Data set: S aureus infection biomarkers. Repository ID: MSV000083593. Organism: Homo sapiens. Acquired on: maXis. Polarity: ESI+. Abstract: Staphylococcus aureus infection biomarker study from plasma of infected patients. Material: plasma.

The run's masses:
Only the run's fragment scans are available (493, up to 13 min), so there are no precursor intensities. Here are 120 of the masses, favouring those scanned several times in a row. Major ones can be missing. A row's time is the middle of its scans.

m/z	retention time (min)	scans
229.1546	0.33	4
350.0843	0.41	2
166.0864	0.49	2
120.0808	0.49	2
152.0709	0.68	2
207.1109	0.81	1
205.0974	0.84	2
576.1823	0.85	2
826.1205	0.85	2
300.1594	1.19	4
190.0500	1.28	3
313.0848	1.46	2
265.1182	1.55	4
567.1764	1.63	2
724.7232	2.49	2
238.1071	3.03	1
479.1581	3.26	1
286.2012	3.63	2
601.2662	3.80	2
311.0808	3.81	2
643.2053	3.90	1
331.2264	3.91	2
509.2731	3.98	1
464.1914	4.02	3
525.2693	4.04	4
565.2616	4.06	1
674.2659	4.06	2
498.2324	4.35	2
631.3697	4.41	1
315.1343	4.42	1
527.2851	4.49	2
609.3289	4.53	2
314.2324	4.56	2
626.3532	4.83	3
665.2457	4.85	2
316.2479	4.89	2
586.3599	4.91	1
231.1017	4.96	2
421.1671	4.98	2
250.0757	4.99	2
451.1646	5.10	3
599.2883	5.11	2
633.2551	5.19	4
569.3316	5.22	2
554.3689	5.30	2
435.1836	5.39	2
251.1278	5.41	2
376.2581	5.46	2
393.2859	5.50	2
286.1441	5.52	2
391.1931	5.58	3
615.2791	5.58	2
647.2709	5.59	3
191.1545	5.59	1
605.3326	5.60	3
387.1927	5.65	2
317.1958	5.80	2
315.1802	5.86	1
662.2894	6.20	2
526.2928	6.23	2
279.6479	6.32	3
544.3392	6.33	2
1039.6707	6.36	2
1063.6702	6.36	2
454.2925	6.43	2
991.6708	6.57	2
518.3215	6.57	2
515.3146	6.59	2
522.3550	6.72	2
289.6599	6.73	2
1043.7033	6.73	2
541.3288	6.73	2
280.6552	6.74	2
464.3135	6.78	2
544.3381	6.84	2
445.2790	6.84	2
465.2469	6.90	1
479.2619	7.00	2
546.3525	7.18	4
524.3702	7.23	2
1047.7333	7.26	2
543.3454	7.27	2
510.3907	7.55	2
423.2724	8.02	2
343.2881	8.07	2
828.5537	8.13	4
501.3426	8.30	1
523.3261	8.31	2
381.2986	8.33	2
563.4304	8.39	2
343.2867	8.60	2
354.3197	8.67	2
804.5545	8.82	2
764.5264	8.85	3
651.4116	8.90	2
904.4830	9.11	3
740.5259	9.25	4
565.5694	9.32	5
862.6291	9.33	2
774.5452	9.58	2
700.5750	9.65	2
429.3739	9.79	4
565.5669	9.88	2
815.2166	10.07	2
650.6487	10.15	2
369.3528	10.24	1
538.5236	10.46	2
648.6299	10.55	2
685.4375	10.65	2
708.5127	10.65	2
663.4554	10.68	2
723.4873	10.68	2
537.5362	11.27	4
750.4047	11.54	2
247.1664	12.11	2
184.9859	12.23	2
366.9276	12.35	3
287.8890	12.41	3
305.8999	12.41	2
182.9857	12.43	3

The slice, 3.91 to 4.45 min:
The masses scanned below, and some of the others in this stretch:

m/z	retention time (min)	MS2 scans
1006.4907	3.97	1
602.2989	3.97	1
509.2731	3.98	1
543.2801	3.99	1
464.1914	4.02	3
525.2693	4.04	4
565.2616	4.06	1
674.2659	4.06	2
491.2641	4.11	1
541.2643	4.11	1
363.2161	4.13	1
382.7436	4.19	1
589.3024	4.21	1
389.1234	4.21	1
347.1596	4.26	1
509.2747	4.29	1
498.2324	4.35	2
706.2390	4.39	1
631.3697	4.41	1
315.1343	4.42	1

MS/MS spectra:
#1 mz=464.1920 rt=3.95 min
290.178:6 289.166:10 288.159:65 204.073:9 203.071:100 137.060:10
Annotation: Likely formula C23H29NO9 ([M+H]+, ion C23H30NO9+).
Ranked candidates for C23H29NO9 [M+H]+:
COc1cc(C=CC=CC(=O)N2CCCCC2)ccc1OC1OC(C(=O)O)C(O)C(O)C1O (in silico): 0.21
COc1ccc(C=CC=CC(=O)N2CCCCC2)cc1OC1OC(C(=O)O)C(O)C(O)C1O (in silico): 0.03
none of these: 0.76
Peak assignments:
m/z 289.166 C14H25O6+
m/z 288.159 C17H22NO3+
m/z 203.071 C12H11O3+
m/z 137.060 C8H9O2+

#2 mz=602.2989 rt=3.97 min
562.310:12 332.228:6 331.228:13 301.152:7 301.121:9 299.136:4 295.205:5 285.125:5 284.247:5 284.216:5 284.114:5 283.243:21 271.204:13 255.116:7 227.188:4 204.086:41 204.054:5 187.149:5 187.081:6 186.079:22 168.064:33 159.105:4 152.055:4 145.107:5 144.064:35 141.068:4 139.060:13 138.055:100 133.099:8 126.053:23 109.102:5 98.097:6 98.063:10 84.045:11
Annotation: Tentative composition C29H48NO10S+.
Peak assignments:
m/z 332.228 C17H34NO3S+
m/z 331.228 C21H31O3+
m/z 299.136 C11H23O9+
m/z 295.205 C21H27O+
m/z 284.114 C13H18NO6+
m/z 283.243 C21H31+
m/z 255.116 C20H15+
m/z 204.086 C8H14NO5+
m/z 187.149 C14H19+
m/z 152.055 C4H10NO5+
m/z 138.055 C7H8NO2+
m/z 109.102 C8H13+
m/z 98.097 C6H12N+
m/z 84.045 C4H6NO+

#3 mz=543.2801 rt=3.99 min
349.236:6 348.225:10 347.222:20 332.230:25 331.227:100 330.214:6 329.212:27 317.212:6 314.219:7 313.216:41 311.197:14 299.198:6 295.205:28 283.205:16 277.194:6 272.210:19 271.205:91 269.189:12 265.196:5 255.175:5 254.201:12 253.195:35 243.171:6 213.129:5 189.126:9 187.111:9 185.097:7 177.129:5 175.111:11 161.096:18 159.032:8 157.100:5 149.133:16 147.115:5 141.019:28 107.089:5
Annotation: Likely formula C27H42O11 ([M+H]+, ion C27H43O11+).
Ranked candidates for C27H42O11 [M+H]+:
CC12CCC(OC3OC(C(=O)O)C(O)C(O)C3O)CC1CCC1C2C(=O)CC2(C)C1CCC2(O)C(O)CO: 0.23
Cortolone-3-glucuronide, CC12CC(OC3OC(C(=O)O)C(O)C(O)C3O)CCC1CCC1C2C(=O)CC2(C)C1CCC2(O)C(O)CO: 0.13
CC12CCC(O)CC1CCC1C2C(O)CC2(C)C1CCC2(O)C(=O)COC1OC(C(=O)O)C(O)C(O)C1O: 0.05
none of these: 0.59
Peak assignments:
m/z 349.236 C21H33O4+
m/z 347.222 C21H31O4+
m/z 331.227 C21H31O3+
m/z 329.212 C21H29O3+
m/z 317.212 C20H29O3+
m/z 313.216 C21H29O2+
m/z 295.205 C21H27O+
m/z 283.205 C20H27O+
m/z 271.205 C19H27O+
m/z 265.196 C20H25+
m/z 255.175 C18H23O+
m/z 253.195 C19H25+
m/z 213.129 C15H17O+
m/z 187.111 C13H15O+
m/z 185.097 C13H13O+
m/z 177.129 C12H17O+
m/z 175.111 C12H15O+
m/z 161.096 C11H13O+
m/z 149.133 C11H17+
m/z 141.019 C6H5O4+

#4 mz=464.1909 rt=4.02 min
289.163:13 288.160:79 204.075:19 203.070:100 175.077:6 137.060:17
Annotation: Likely formula C23H29NO9 ([M+H]+, ion C23H30NO9+). Likely class: Organooxygen compounds.
Ranked candidates for C23H29NO9 [M+H]+:
COc1cc(C=CC=CC(=O)N2CCCCC2)ccc1OC1OC(C(=O)O)C(O)C(O)C1O (in silico): 0.21
COc1ccc(C=CC=CC(=O)N2CCCCC2)cc1OC1OC(C(=O)O)C(O)C(O)C1O (in silico): 0.03
none of these: 0.76
Peak assignments:
m/z 288.160 C17H22NO3+
m/z 203.070 C12H11O3+
m/z 137.060 C8H9O2+

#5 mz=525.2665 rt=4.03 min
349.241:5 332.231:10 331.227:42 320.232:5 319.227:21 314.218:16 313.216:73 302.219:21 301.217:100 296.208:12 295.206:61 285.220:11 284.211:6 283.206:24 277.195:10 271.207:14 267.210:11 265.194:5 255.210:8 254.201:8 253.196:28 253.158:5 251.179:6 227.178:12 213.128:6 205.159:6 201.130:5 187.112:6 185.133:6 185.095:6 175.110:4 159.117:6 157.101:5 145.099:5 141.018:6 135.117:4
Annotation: Likely formula C27H40O10 ([M+H]+, ion C27H41O10+). Likely class: Steroids and steroid derivatives.
Ranked candidates for C27H40O10 [M+H]+:
CC12CC(=O)C3C(CCC4CC(O)CCC43C)C1CCC2C(=O)COC1OC(C(=O)O)C(O)C(O)C1O: 0.08
CC12CC(=O)C3C(CCC4CC(OC5OC(C(=O)O)C(O)C(O)C5O)CCC43C)C1CCC2C(=O)CO: 0.07
CC12CCC(=O)CC1CCC1C2CCC2(C)C1CCC2(O)C(=O)COC1OC(C(=O)O)C(O)C(O)C1O (in silico): 0.03
none of these: 0.82
Peak assignments:
m/z 331.227 C21H31O3+
m/z 319.227 C20H31O3+
m/z 313.216 C21H29O2+
m/z 301.217 C20H29O2+
m/z 295.206 C21H27O+
m/z 283.206 C20H27O+
m/z 277.195 C21H25+
m/z 271.207 C19H27O+
m/z 267.210 C20H27+
m/z 255.210 C19H27+
m/z 253.196 C19H25+
m/z 253.158 C18H21O+
m/z 251.179 C19H23+
m/z 213.128 C15H17O+
m/z 205.159 C14H21O+
m/z 187.112 C13H15O+
m/z 185.133 C14H17+
m/z 159.117 C12H15+
m/z 157.101 C12H13+
m/z 141.018 C6H5O4+
m/z 135.117 C10H15+

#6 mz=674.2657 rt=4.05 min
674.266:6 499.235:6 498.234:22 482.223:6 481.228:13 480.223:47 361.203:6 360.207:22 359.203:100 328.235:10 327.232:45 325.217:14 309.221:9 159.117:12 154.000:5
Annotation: Tentative formulas, best first: C43H36N3O5+, score 0.14. Neutral losses: C6H8O6 to 498.234. Fragments with one fitting formula: 159.117 C12H15+.

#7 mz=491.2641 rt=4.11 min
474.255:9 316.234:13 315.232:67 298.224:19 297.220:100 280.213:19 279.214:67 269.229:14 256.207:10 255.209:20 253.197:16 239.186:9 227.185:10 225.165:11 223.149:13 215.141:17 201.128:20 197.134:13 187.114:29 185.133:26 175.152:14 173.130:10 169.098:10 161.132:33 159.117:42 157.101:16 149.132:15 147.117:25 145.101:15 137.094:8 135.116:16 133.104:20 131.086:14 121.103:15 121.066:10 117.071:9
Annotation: Neutral losses: C6H8O6 to 315.232. Fragments with one fitting formula: 159.117 C12H15+, 157.101 C12H13+, 147.117 C11H15+, 145.101 C11H13+, 131.086 C10H11+, 121.066 C8H9O+.

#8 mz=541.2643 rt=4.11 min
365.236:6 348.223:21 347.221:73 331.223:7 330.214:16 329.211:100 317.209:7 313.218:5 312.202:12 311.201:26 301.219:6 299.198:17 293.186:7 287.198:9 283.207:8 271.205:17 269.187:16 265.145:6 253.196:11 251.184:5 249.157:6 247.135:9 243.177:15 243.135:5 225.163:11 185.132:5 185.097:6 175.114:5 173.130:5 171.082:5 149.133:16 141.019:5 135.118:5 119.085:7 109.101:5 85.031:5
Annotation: [M+H]+ of C27H40O11; a weak lead is CC12CCC(OC3OC(C(=O)O)C(O)C(O)C3O)CC1CCC1C2C(=O)CC2(C)C1CCC2(O)C(=O)CO or something close to it. Likely class: Steroids and steroid derivatives.
Ranked candidates for C27H40O11 [M+H]+:
CC12CCC(OC3OC(C(=O)O)C(O)C(O)C3O)CC1CCC1C2C(=O)CC2(C)C1CCC2(O)C(=O)CO: 0.33
CC12CCC(O)CC1CCC1C2C(=O)CC2(C)C1CCC2(O)C(=O)COC1OC(C(=O)O)C(O)C(O)C1O: 0.23
none of these: 0.44
Peak assignments:
m/z 347.221 C21H31O4+
m/z 329.211 C21H29O3+
m/z 313.218 C21H29O2+
m/z 311.201 C21H27O2+
m/z 301.219 C20H29O2+
m/z 283.207 C20H27O+
m/z 271.205 C19H27O+
m/z 265.145 C15H21O4+
m/z 253.196 C19H25+
m/z 247.135 C15H19O3+
m/z 243.177 C17H23O+
m/z 225.163 C17H21+
m/z 185.097 C13H13O+
m/z 149.133 C11H17+
m/z 141.019 C6H5O4+
m/z 135.118 C10H15+
m/z 119.085 C9H11+
m/z 109.101 C8H13+

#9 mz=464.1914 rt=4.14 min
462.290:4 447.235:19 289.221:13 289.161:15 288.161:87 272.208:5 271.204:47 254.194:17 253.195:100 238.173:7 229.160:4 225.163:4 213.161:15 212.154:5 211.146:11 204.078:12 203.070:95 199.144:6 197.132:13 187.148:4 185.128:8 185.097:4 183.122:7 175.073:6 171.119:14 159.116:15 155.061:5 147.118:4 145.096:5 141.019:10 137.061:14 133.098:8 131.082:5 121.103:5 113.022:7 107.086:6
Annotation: Likely formula C23H29NO9 ([M+H]+, ion C23H30NO9+). Likely class: Organooxygen compounds.
Ranked candidates for C23H29NO9 [M+H]+:
COc1cc(C=CC=CC(=O)N2CCCCC2)ccc1OC1OC(C(=O)O)C(O)C(O)C1O (in silico): 0.20
none of these: 0.80
Peak assignments:
m/z 289.161 C21H21O+
m/z 288.161 C17H22NO3+
m/z 253.195 C19H25+
m/z 229.160 C16H21O+
m/z 204.078 C12H12O3+•
m/z 203.070 C12H11O3+
m/z 197.132 C15H17+
m/z 187.148 C14H19+
m/z 185.097 C13H13O+
m/z 147.118 C11H15+
m/z 141.019 C6H5O4+
m/z 137.061 C8H9O2+
m/z 107.086 C8H11+

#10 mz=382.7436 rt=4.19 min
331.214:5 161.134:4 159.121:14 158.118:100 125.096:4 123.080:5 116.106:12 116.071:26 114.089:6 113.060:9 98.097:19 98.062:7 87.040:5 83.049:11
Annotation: Fragments with one fitting formula: 116.071 C5H10NO2+, 98.097 C6H12N+.

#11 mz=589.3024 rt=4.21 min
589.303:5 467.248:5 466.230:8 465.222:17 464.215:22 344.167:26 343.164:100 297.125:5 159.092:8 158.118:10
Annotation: Tentatively C=CC1=C(C)C(CC2=NC(=Cc3[nH]c(CC4NC(=O)C(C)=C4CC)c(C)c3CCC(=O)O)C(CCC(=O)O)=C2C)NC1=O (C33H40N4O6, [M+H]+).
Ranked candidates for C33H40N4O6 [M+H]+:
C=CC1=C(C)C(CC2=NC(=Cc3[nH]c(CC4NC(=O)C(C)=C4CC)c(C)c3CCC(=O)O)C(CCC(=O)O)=C2C)NC1=O: 0.56
none of these: 0.44
Peak assignments:
m/z 589.303 C33H41N4O6+ (precursor)
m/z 467.248 C29H31N4O2+
m/z 297.125 C17H17N2O3+
m/z 159.092 C10H11N2+
m/z 158.118 C8H16NO2+

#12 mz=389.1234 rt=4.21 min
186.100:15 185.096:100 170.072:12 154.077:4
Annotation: Tentative composition C20H21O8+.
Peak assignments:
m/z 185.096 C13H13O+
m/z 170.072 C12H10O+•

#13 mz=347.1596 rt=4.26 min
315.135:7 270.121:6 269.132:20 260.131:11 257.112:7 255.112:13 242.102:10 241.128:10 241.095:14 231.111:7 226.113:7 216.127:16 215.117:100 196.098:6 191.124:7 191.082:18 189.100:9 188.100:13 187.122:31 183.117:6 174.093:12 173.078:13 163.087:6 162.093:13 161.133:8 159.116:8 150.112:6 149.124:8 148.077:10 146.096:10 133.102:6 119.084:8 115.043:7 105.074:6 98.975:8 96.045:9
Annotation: Tentative composition C18H23N2O5+. A better scan would help confirm this.
Peak assignments:
m/z 315.135 C17H19N2O4+ (loss of CH4O)
m/z 257.112 C11H17N2O5+ (loss of C7H6)
m/z 255.112 C15H15N2O2+ (loss of C3H8O3)
m/z 242.102 C11H16NO5+
m/z 241.095 C11H15NO5+•
m/z 216.127 C13H16N2O+•
m/z 196.098 C10H14NO3+
m/z 191.082 C10H11N2O2+
m/z 183.117 C14H15+
m/z 174.093 C11H12NO+
m/z 163.087 C9H11N2O+
m/z 162.093 C10H12NO+
m/z 161.133 C12H17+
m/z 159.116 C12H15+
m/z 150.112 C6H16NO3+
m/z 146.096 C10H12N+
m/z 133.102 C10H13+
m/z 96.045 C5H6NO+

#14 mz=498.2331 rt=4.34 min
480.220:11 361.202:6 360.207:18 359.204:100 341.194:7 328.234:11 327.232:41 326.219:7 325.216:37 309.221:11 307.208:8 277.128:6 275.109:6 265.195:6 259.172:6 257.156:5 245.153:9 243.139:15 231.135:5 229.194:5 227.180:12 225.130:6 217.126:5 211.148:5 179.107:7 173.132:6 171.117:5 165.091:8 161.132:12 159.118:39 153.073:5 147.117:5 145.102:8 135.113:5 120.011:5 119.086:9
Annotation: Fragments with one fitting formula: 171.117 C13H15+, 159.118 C12H15+, 147.117 C11H15+, 145.102 C11H13+, 119.086 C9H11+.

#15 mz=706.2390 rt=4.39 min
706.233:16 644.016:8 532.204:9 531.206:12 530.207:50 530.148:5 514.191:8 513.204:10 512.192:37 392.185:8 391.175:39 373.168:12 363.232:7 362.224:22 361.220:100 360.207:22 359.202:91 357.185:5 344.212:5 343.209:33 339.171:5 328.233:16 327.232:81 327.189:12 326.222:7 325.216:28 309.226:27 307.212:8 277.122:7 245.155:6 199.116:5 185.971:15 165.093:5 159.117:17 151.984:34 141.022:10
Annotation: Neutral losses: C6H8O6 to 530.207. Fragments with one fitting formula: 159.117 C12H15+.

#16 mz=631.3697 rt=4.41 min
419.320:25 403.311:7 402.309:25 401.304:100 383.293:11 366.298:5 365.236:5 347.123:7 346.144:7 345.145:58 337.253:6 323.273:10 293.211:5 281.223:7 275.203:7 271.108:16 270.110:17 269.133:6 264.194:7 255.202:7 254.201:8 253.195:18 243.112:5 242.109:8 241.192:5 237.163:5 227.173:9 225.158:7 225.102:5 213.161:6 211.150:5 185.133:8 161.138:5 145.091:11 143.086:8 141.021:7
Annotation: Ion formula C32H55O12+; adduct and structure open. A better scan would help confirm this.

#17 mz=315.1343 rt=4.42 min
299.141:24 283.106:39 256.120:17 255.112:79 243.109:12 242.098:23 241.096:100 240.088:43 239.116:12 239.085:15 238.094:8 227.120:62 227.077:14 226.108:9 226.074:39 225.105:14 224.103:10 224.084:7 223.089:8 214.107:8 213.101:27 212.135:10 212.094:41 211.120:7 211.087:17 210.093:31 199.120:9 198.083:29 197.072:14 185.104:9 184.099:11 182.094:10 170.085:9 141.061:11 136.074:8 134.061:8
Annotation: Tentative composition C17H19N2O4+. A better scan would help confirm this.

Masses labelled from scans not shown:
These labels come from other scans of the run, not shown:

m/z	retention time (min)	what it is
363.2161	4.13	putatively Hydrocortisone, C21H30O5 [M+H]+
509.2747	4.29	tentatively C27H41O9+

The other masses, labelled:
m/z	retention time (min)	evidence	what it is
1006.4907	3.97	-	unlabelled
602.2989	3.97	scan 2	tentatively C29H48NO10S+
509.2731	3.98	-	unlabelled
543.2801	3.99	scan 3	probably C27H42O11 [M+H]+
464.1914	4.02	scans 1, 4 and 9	probably C23H29NO9 [M+H]+
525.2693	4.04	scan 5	probably C27H40O10 [M+H]+
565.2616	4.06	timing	probably [M+Na]+ of the molecule that gives 543.2801 (C27H42O11)
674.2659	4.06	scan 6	unlabelled
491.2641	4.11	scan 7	unlabelled
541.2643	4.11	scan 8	tentatively CC12CCC(OC3OC(C(=O)O)C(O)C(O)C3O)CC1CCC1C2C(=O)CC2(C)C1CCC2(O)C(=O)CO or an isomer, C27H40O11 [M+H]+
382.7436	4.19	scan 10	unlabelled
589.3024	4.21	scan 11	tentatively C=CC1=C(C)C(CC2=NC(=Cc3[nH]c(CC4NC(=O)C(C)=C4CC)c(C)c3CCC(=O)O)C(CCC(=O)O)=C2C)NC1=O, C33H40N4O6 [M+H]+
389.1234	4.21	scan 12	tentatively C20H21O8+
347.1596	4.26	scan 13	tentatively C18H23N2O5+
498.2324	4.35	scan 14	unlabelled
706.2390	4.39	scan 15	unlabelled
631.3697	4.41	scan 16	probably C32H55O12+
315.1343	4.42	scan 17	tentatively C17H19N2O4+

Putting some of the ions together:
- At 3.99 min, 2 masses probably come from one molecule, C27H42O11: 543.2801 [M+H]+ and 565.2616 [M+Na]+.